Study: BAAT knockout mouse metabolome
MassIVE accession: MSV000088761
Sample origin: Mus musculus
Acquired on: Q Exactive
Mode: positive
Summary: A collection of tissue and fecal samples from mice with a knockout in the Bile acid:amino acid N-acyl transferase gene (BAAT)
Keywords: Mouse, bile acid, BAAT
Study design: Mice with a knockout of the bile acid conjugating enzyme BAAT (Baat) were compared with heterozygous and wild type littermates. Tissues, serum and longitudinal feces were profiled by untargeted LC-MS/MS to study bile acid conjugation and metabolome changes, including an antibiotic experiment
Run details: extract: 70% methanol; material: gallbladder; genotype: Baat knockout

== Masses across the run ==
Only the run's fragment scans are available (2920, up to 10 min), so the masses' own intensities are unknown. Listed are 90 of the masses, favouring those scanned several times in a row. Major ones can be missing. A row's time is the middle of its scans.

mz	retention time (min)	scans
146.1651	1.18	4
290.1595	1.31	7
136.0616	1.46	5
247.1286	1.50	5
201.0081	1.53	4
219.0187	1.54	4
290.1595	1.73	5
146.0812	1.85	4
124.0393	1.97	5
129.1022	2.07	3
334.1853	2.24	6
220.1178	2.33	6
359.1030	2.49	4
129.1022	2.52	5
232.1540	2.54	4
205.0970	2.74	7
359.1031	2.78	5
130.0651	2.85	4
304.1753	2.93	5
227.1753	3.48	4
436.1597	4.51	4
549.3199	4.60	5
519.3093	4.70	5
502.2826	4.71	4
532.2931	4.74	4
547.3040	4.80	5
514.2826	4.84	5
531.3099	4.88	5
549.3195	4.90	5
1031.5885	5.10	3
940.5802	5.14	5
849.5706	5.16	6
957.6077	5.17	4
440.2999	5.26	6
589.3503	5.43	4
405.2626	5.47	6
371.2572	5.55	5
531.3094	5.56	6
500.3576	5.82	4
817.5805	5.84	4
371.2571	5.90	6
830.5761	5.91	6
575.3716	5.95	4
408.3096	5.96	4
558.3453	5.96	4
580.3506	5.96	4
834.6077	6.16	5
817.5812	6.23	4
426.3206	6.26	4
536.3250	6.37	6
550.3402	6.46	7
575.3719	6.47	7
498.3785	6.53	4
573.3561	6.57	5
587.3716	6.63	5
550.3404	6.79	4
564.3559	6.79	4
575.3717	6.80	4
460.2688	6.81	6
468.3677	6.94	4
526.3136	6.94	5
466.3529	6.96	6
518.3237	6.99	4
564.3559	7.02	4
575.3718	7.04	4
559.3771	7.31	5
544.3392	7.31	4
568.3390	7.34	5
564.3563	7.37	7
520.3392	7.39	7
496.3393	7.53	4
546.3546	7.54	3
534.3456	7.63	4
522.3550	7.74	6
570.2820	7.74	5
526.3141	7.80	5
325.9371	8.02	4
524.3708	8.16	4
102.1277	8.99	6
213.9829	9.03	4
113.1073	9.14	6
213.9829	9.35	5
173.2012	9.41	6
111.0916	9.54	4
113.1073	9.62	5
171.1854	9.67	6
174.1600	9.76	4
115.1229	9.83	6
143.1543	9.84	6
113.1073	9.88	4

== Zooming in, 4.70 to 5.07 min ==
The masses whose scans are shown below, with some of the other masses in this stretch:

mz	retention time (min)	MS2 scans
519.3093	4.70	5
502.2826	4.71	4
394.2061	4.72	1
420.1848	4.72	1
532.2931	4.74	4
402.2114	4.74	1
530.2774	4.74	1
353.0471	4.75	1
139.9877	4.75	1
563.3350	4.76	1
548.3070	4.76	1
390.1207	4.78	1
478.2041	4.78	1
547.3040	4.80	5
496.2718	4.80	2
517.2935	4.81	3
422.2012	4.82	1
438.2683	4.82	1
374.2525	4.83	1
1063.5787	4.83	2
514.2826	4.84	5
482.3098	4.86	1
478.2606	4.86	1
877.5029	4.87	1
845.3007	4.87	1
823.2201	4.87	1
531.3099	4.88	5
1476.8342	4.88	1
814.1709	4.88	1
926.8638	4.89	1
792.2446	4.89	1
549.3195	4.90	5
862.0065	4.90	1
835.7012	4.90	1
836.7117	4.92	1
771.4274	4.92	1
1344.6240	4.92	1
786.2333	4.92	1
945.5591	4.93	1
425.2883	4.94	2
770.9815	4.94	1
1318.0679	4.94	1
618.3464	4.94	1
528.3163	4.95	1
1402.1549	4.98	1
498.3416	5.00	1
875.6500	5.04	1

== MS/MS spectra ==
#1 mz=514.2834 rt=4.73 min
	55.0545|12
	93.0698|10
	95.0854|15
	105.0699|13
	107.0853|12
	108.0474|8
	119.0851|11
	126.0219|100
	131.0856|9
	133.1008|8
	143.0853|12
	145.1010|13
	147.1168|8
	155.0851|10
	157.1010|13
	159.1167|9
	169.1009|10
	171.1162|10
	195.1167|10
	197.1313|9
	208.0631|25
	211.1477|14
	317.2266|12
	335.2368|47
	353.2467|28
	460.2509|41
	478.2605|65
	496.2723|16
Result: C26H44NO7S+; most likely C26H43NO7S as [M+H]+. No structure assigned. Likely class: Steroids and steroid derivatives.
Assigned peaks: 55.0545 = C4H7+ | 93.0698 = C7H9+ | 95.0854 = C7H11+ | 105.0699 = C8H9+ | 107.0853 = C8H11+ | 108.0474 = C3H10NOS+ | 119.0851 = C9H11+ | 126.0219 = C2H8NO3S+ | 131.0856 = C10H11+ | 133.1008 = C10H13+ | 143.0853 = C11H11+ | 145.1010 = C11H13+ | 147.1168 = C11H15+ | 155.0851 = C12H11+ | 157.1010 = C12H13+ | 159.1167 = C12H15+ | 169.1009 = C13H13+ | 171.1162 = C13H15+ | 195.1167 = C15H15+ | 197.1313 = C15H17+ | 208.0631 = C7H14NO4S+ | 211.1477 = C16H19+ | 317.2266 = C24H29+ | 335.2368 = C24H31O+ | 353.2467 = C24H33O2+ | 460.2509 = C26H38NO4S+ (loss of 3 H2O) | 478.2605 = C26H40NO5S+ (loss of 2 H2O) | 496.2723 = C26H42NO6S+ (loss of H2O)
Possible structures for C26H43NO7S [M+H]+ (probability): 7-oxo-taurodeoxycholate, CC(CCC(=O)NCCS(=O)(=O)O)C1CCC2C3C(=O)CC4CC(O)CCC4(C)C3CC(O)C12C: 0.07 | CC(CCC(=O)NCCS(=O)(=O)O)C1CCC2C3C(=O)C(O)C4CC(O)CCC4(C)C3CCC12C (in silico): 0.06 | none of these: 0.87

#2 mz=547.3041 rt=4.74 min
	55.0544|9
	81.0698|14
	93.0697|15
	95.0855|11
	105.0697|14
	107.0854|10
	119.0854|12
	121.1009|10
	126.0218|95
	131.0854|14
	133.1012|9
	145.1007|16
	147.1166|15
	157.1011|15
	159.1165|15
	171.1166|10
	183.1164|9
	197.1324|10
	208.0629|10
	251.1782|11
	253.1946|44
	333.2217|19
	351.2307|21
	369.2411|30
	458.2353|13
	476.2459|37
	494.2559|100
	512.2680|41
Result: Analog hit: a known compound | CC(CCC(=O)O)C1CCC2C3C(O)CC4CC(NCCS(=O)(=O)O)CCC4(C)C3CC(O)C12C | [M+NH4]+ | delta +13.9793 | +O -H2. 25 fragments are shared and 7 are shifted. That gives C26H43NO8S ([M+NH4]+). The formula is firmer than the structure.
Assigned peaks: 81.0698 = C6H9+ | 93.0697 = C7H9+ | 95.0855 = C7H11+ | 105.0697 = C8H9+ | 107.0854 = C8H11+ | 119.0854 = C9H11+ | 121.1009 = C9H13+ | 126.0218 = C2H8NO3S+ | 131.0854 = C10H11+ | 133.1012 = C10H13+ | 145.1007 = C11H13+ | 147.1166 = C11H15+ | 157.1011 = C12H13+ | 159.1165 = C12H15+ | 171.1166 = C13H15+ | 183.1164 = C14H15+ | 458.2353 = C26H36NO4S+ | 476.2459 = C26H38NO5S+ | 494.2559 = C26H40NO6S+ (loss of 2 H2O + NH3) | 512.2680 = C26H42NO7S+ (loss of H2O + NH3)

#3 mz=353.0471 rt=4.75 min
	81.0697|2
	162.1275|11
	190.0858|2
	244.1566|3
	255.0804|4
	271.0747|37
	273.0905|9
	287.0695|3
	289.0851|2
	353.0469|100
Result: Tentative composition C19H13O5S+. A better scan would help confirm this.
Assigned peaks: 255.0804 = C19H11O+ (loss of H2O4S) | 271.0747 = C19H11O2+ (loss of H2O3S) | 273.0905 = C19H13O2+ (loss of SO3) | 287.0695 = C19H11O3+ (loss of H2O2S) | 289.0851 = C19H13O3+ (loss of O2S) | 353.0469 = C19H13O5S+ precursor

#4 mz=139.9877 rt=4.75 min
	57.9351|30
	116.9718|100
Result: Reads as inorganic or metal-containing ion. A better scan would help confirm this.

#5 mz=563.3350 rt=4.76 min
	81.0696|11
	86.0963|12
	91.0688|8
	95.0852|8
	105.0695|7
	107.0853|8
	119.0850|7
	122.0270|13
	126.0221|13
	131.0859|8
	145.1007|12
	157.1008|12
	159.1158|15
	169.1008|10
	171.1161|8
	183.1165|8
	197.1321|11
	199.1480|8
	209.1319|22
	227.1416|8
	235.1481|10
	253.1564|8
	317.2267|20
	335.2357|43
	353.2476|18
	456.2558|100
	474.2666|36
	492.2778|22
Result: C27H51N2O8S+; most likely C27H47NO8S as [M+NH4]+. No structure assigned. A better scan would help confirm this.
Assigned peaks: 81.0696 = C6H9+ | 86.0963 = C5H12N+ | 95.0852 = C7H11+ | 105.0695 = C8H9+ | 107.0853 = C8H11+ | 119.0850 = C9H11+ | 122.0270 = C3H8NO2S+ | 126.0221 = C2H8NO3S+ | 131.0859 = C10H11+ | 145.1007 = C11H13+ | 157.1008 = C12H13+ | 159.1158 = C12H15+ | 169.1008 = C13H13+ | 171.1161 = C13H15+ | 183.1165 = C14H15+ | 197.1321 = C15H17+ | 199.1480 = C15H19+ | 317.2267 = C16H33N2O2S+ | 474.2666 = C27H40NO4S+ | 492.2778 = C27H42NO5S+
Possible structures for C27H47NO8S [M+NH4]+ (probability): CC(CCC(=O)NC(CO)CS(=O)(=O)O)C1CCC2C3C(O)CC4CC(O)CCC4(C)C3CC(O)C12C: 0.32 | CC(CCC(=O)NCC(O)CS(=O)(=O)O)C1CCC2C3C(O)CC4CC(O)CCC4(C)C3CC(O)C12C (in silico): 0.05 | none of these: 0.63

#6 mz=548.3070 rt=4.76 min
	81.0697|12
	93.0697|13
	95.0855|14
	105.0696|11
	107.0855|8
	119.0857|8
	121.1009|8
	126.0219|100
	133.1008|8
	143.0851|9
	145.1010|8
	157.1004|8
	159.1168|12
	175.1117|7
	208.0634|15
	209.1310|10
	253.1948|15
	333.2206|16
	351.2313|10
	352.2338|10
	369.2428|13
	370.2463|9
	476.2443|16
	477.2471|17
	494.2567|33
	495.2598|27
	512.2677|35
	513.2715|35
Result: C26H47N2O8S+; most likely C26H43NO8S as [M+NH4]+. No structure assigned. What was isolated is the M+1 isotope of that ion.

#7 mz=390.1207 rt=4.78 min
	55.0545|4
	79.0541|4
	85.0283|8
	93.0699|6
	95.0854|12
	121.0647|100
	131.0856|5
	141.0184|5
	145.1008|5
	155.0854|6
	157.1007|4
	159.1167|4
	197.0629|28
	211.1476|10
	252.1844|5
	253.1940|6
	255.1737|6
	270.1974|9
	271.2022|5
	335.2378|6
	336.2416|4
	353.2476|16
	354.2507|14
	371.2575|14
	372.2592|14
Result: Fragments with one fitting formula: 155.0854 C12H11+, 145.1008 C11H13+, 141.0184 C6H5O4+, 131.0856 C10H11+, 121.0647 C8H9O+, 95.0854 C7H11+, 93.0699 C7H9+, 85.0283 C4H5O2+. Tentative formulas, best first: C16H24NO8S+ 0.18.

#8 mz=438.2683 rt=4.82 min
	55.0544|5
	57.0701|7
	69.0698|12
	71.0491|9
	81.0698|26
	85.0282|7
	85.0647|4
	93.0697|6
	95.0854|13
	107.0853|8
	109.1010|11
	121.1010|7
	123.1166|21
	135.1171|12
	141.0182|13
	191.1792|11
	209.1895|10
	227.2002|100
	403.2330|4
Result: Tentative formulas, best first: C20H40NO9+ 0.77. Top candidate: [M+NH4]+ of C20H36O9. Under C20H40NO9+: peaks explained: 403.2330 C20H35O8+, 227.2002 C14H27O2+, 209.1895 C14H25O+, 191.1792 C14H23+, 141.0182 C6H5O4+, 135.1171 C10H15+, 123.1166 C9H15+, 121.1010 C9H13+, 109.1010 C8H13+, 107.0853 C8H11+, 95.0854 C7H11+, 93.0697 C7H9+, 85.0647 C5H9O+, 85.0282 C4H5O2+, 81.0698 C6H9+, 71.0491 C4H7O+, 69.0698 C5H9+, 57.0701 C4H9+, 55.0544 C4H7+.

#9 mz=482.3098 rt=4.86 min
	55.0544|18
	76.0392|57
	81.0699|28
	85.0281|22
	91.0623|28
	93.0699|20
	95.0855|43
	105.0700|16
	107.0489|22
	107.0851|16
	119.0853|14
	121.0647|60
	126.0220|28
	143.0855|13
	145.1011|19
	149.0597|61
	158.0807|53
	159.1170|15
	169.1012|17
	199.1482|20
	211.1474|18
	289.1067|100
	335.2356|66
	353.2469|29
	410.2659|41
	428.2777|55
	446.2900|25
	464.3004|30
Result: C26H44NO7+; most likely C26H43NO7 as [M+H]+. No structure assigned. Likely class: Steroids and steroid derivatives. A better scan would help confirm this.
Assigned peaks: 55.0544 = C4H7+ | 76.0392 = C2H6NO2+ | 81.0699 = C6H9+ | 85.0281 = C4H5O2+ | 93.0699 = C7H9+ | 95.0855 = C7H11+ | 105.0700 = C8H9+ | 107.0489 = C7H7O+ | 107.0851 = C8H11+ | 119.0853 = C9H11+ | 121.0647 = C8H9O+ | 143.0855 = C11H11+ | 145.1011 = C11H13+ | 149.0597 = C9H9O2+ | 158.0807 = C7H12NO3+ | 159.1170 = C12H15+ | 169.1012 = C13H13+ | 199.1482 = C15H19+ | 211.1474 = C16H19+ | 335.2356 = C24H31O+ | 353.2469 = C24H33O2+ | 410.2659 = C23H38O6+• | 428.2777 = C26H38NO4+ (loss of 3 H2O) | 446.2900 = C26H40NO5+ (loss of 2 H2O) | 464.3004 = C26H42NO6+ (loss of H2O)

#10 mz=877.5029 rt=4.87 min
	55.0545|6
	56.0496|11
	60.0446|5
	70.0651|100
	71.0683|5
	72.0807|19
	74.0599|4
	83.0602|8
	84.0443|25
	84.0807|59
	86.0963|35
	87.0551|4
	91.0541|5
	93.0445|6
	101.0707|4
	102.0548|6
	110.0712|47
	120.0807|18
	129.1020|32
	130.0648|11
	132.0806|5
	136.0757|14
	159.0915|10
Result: Fragments with one fitting formula: 159.0915 C10H11N2+, 136.0757 C8H10NO+, 130.0648 C9H8N+, 129.1020 C6H13N2O+, 120.0807 C8H10N+, 110.0712 C5H8N3+, 102.0548 C4H8NO2+, 93.0445 C5H5N2+, 91.0541 C7H7+, 86.0963 C5H12N+, 84.0807 C5H10N+, 84.0443 C4H6NO+, 83.0602 C4H7N2+, 72.0807 C4H10N+, 70.0651 C4H8N+, 60.0446 C2H6NO+, 56.0496 C3H6N+, 55.0545 C4H7+.

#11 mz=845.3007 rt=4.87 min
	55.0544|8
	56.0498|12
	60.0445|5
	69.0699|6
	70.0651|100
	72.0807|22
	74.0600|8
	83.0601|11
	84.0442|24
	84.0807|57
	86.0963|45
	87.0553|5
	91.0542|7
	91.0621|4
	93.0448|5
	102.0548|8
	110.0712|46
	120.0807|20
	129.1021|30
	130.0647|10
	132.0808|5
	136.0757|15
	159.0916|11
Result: Fragments with one fitting formula: 159.0916 C10H11N2+, 136.0757 C8H10NO+, 130.0647 C9H8N+, 129.1021 C6H13N2O+, 120.0807 C8H10N+, 110.0712 C5H8N3+, 102.0548 C4H8NO2+, 91.0542 C7H7+, 87.0553 C3H7N2O+, 86.0963 C5H12N+, 84.0807 C5H10N+, 84.0442 C4H6NO+, 83.0601 C4H7N2+, 74.0600 C3H8NO+, 72.0807 C4H10N+, 70.0651 C4H8N+, 69.0699 C5H9+, 60.0445 C2H6NO+, 56.0498 C3H6N+, 55.0544 C4H7+.

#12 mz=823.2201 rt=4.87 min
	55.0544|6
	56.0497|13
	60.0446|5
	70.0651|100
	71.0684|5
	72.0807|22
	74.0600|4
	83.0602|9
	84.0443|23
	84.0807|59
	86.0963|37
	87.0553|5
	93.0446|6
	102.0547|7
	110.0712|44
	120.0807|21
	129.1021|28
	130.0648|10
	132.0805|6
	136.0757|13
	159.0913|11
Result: Fragments with one fitting formula: 159.0913 C10H11N2+, 136.0757 C8H10NO+, 132.0805 C9H10N+, 130.0648 C9H8N+, 129.1021 C6H13N2O+, 120.0807 C8H10N+, 110.0712 C5H8N3+, 102.0547 C4H8NO2+, 93.0446 C5H5N2+, 86.0963 C5H12N+, 84.0807 C5H10N+, 84.0443 C4H6NO+, 83.0602 C4H7N2+, 72.0807 C4H10N+, 70.0651 C4H8N+, 60.0446 C2H6NO+, 56.0497 C3H6N+, 55.0544 C4H7+.

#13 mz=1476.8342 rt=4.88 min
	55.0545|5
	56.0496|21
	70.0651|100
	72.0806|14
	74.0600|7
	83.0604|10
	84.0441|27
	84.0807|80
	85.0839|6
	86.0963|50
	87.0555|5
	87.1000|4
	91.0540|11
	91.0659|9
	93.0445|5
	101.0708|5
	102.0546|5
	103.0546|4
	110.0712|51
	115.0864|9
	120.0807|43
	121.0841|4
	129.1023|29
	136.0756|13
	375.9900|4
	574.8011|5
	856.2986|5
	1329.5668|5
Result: Fragments with one fitting formula: 136.0756 C8H10NO+, 129.1023 C6H13N2O+, 120.0807 C8H10N+, 115.0864 C5H11N2O+, 110.0712 C5H8N3+, 101.0708 C4H9N2O+, 93.0445 C5H5N2+, 91.0540 C7H7+, 87.0555 C3H7N2O+, 86.0963 C5H12N+, 84.0807 C5H10N+, 84.0441 C4H6NO+, 83.0604 C4H7N2+, 74.0600 C3H8NO+, 72.0806 C4H10N+, 70.0651 C4H8N+, 56.0496 C3H6N+, 55.0545 C4H7+.

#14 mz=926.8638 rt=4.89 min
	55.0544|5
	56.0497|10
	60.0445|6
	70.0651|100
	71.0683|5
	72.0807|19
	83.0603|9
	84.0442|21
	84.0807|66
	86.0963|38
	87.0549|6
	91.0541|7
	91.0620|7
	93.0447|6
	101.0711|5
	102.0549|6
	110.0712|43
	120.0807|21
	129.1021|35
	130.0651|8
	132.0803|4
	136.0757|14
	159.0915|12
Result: Fragments with one fitting formula: 159.0915 C10H11N2+, 136.0757 C8H10NO+, 130.0651 C9H8N+, 129.1021 C6H13N2O+, 120.0807 C8H10N+, 110.0712 C5H8N3+, 102.0549 C4H8NO2+, 93.0447 C5H5N2+, 91.0541 C7H7+, 87.0549 C3H7N2O+, 86.0963 C5H12N+, 84.0807 C5H10N+, 84.0442 C4H6NO+, 83.0603 C4H7N2+, 72.0807 C4H10N+, 70.0651 C4H8N+, 60.0445 C2H6NO+, 56.0497 C3H6N+.

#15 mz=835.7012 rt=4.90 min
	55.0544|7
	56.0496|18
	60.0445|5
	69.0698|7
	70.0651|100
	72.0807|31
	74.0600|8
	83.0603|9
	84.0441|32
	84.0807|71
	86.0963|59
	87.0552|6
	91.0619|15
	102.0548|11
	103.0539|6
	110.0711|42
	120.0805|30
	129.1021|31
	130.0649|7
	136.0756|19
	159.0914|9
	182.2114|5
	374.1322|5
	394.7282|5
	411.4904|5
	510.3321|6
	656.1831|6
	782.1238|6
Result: Fragments with one fitting formula: 159.0914 C10H11N2+, 136.0756 C8H10NO+, 130.0649 C9H8N+, 129.1021 C6H13N2O+, 120.0805 C8H10N+, 110.0711 C5H8N3+, 103.0539 C8H7+, 102.0548 C4H8NO2+, 87.0552 C3H7N2O+, 86.0963 C5H12N+, 84.0807 C5H10N+, 84.0441 C4H6NO+, 83.0603 C4H7N2+, 74.0600 C3H8NO+, 72.0807 C4H10N+, 70.0651 C4H8N+, 69.0698 C5H9+, 60.0445 C2H6NO+, 56.0496 C3H6N+, 55.0544 C4H7+.

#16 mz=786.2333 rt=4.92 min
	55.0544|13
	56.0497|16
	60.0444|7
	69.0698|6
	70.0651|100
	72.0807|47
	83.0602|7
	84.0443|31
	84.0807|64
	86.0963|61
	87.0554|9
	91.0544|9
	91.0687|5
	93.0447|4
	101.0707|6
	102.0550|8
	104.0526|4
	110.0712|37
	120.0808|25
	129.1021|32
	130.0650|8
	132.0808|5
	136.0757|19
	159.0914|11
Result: Fragments with one fitting formula: 159.0914 C10H11N2+, 136.0757 C8H10NO+, 130.0650 C9H8N+, 129.1021 C6H13N2O+, 120.0808 C8H10N+, 110.0712 C5H8N3+, 102.0550 C4H8NO2+, 101.0707 C4H9N2O+, 91.0544 C7H7+, 87.0554 C3H7N2O+, 86.0963 C5H12N+, 84.0807 C5H10N+, 84.0443 C4H6NO+, 83.0602 C4H7N2+, 72.0807 C4H10N+, 70.0651 C4H8N+, 69.0698 C5H9+, 60.0444 C2H6NO+, 56.0497 C3H6N+, 55.0544 C4H7+.

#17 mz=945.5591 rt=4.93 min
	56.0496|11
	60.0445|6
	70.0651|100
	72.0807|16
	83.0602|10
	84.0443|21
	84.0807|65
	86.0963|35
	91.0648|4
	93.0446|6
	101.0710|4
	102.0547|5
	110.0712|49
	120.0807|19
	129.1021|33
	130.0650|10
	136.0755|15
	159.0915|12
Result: Fragments with one fitting formula: 159.0915 C10H11N2+, 136.0755 C8H10NO+, 130.0650 C9H8N+, 129.1021 C6H13N2O+, 120.0807 C8H10N+, 110.0712 C5H8N3+, 102.0547 C4H8NO2+, 93.0446 C5H5N2+, 86.0963 C5H12N+, 84.0807 C5H10N+, 84.0443 C4H6NO+, 83.0602 C4H7N2+, 72.0807 C4H10N+, 70.0651 C4H8N+, 60.0445 C2H6NO+, 56.0496 C3H6N+.

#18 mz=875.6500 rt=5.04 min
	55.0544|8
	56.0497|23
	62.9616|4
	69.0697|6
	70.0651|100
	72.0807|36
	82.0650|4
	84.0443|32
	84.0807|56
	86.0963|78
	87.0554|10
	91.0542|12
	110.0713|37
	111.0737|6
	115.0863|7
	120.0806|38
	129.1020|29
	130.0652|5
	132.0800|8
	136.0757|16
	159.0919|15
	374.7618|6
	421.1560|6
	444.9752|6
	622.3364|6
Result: Fragments with one fitting formula: 159.0919 C10H11N2+, 136.0757 C8H10NO+, 132.0800 C9H10N+, 130.0652 C9H8N+, 129.1020 C6H13N2O+, 120.0806 C8H10N+, 115.0863 C5H11N2O+, 110.0713 C5H8N3+, 91.0542 C7H7+, 87.0554 C3H7N2O+, 86.0963 C5H12N+, 84.0807 C5H10N+, 84.0443 C4H6NO+, 72.0807 C4H10N+, 70.0651 C4H8N+, 69.0697 C5H9+, 56.0497 C3H6N+, 55.0544 C4H7+.

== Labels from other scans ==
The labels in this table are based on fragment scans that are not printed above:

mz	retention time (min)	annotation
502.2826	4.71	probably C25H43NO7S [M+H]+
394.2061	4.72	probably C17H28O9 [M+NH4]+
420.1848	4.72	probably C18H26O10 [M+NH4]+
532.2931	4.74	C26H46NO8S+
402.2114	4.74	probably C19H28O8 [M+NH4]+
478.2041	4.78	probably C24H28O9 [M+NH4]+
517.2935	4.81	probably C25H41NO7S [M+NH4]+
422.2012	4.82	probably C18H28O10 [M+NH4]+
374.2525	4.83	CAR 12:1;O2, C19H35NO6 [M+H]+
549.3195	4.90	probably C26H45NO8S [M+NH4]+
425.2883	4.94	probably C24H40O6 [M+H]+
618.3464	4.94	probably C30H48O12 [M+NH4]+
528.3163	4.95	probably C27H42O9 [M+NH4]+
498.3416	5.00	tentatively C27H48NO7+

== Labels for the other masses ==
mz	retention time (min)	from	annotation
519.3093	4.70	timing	probably [M+NH4]+ of the molecule that gives 502.2826 (C25H43NO7S)
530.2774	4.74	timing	probably [M+H]+ of the molecule that gives 547.3040 (C26H43NO8S)
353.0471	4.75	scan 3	tentatively C19H13O5S+
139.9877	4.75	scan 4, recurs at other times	probably an inorganic or metal-containing ion (perhaps background, or a peak's tail)
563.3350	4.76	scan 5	probably C27H47NO8S [M+NH4]+
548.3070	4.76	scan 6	perhaps an isotope peak of C26H47N2O8S+
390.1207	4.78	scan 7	no label
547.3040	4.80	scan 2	probably C26H43NO8S [M+NH4]+
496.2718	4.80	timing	probably [M+H-H2O]+ of the molecule that gives 514.2826 (C26H43NO7S)
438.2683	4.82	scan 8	no label
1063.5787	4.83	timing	probably [2M+H]+ of the molecule that gives 549.3195 (C26H45NO8S)
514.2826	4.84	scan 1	probably C26H43NO7S [M+H]+
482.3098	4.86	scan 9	probably C26H43NO7 [M+H]+
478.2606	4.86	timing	probably [M+H-2H2O]+ of the molecule that gives 514.2826 (C26H43NO7S)
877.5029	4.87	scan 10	no label
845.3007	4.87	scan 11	no label
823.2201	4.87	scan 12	no label
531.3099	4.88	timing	probably [M+NH4]+ of the molecule that gives 514.2826 (C26H43NO7S)
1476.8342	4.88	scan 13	no label
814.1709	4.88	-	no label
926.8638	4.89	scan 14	no label
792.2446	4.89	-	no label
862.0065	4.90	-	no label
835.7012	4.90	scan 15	no label
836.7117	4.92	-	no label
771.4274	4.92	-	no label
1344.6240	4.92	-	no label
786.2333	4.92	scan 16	no label
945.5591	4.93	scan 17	no label
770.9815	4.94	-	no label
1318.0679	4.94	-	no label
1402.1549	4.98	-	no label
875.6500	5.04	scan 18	no label

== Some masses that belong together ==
- At 4.71 min, 2 masses probably come from one molecule, C25H43NO7S: 502.2826 [M+H]+ and 519.3093 [M+NH4]+.
- At 4.80 min, 2 masses probably come from one molecule, C26H43NO8S: 547.3040 [M+NH4]+ and 530.2774 [M+H]+.
- At 4.84 min, 4 masses probably come from one molecule, C26H43NO7S: 514.2826 [M+H]+, 531.3099 [M+NH4]+, 496.2718 [M+H-H2O]+ and 478.2606 [M+H-2H2O]+.
- At 4.90 min, 2 masses probably come from one molecule, C26H45NO8S: 549.3195 [M+NH4]+ and 1063.5787 [2M+H]+.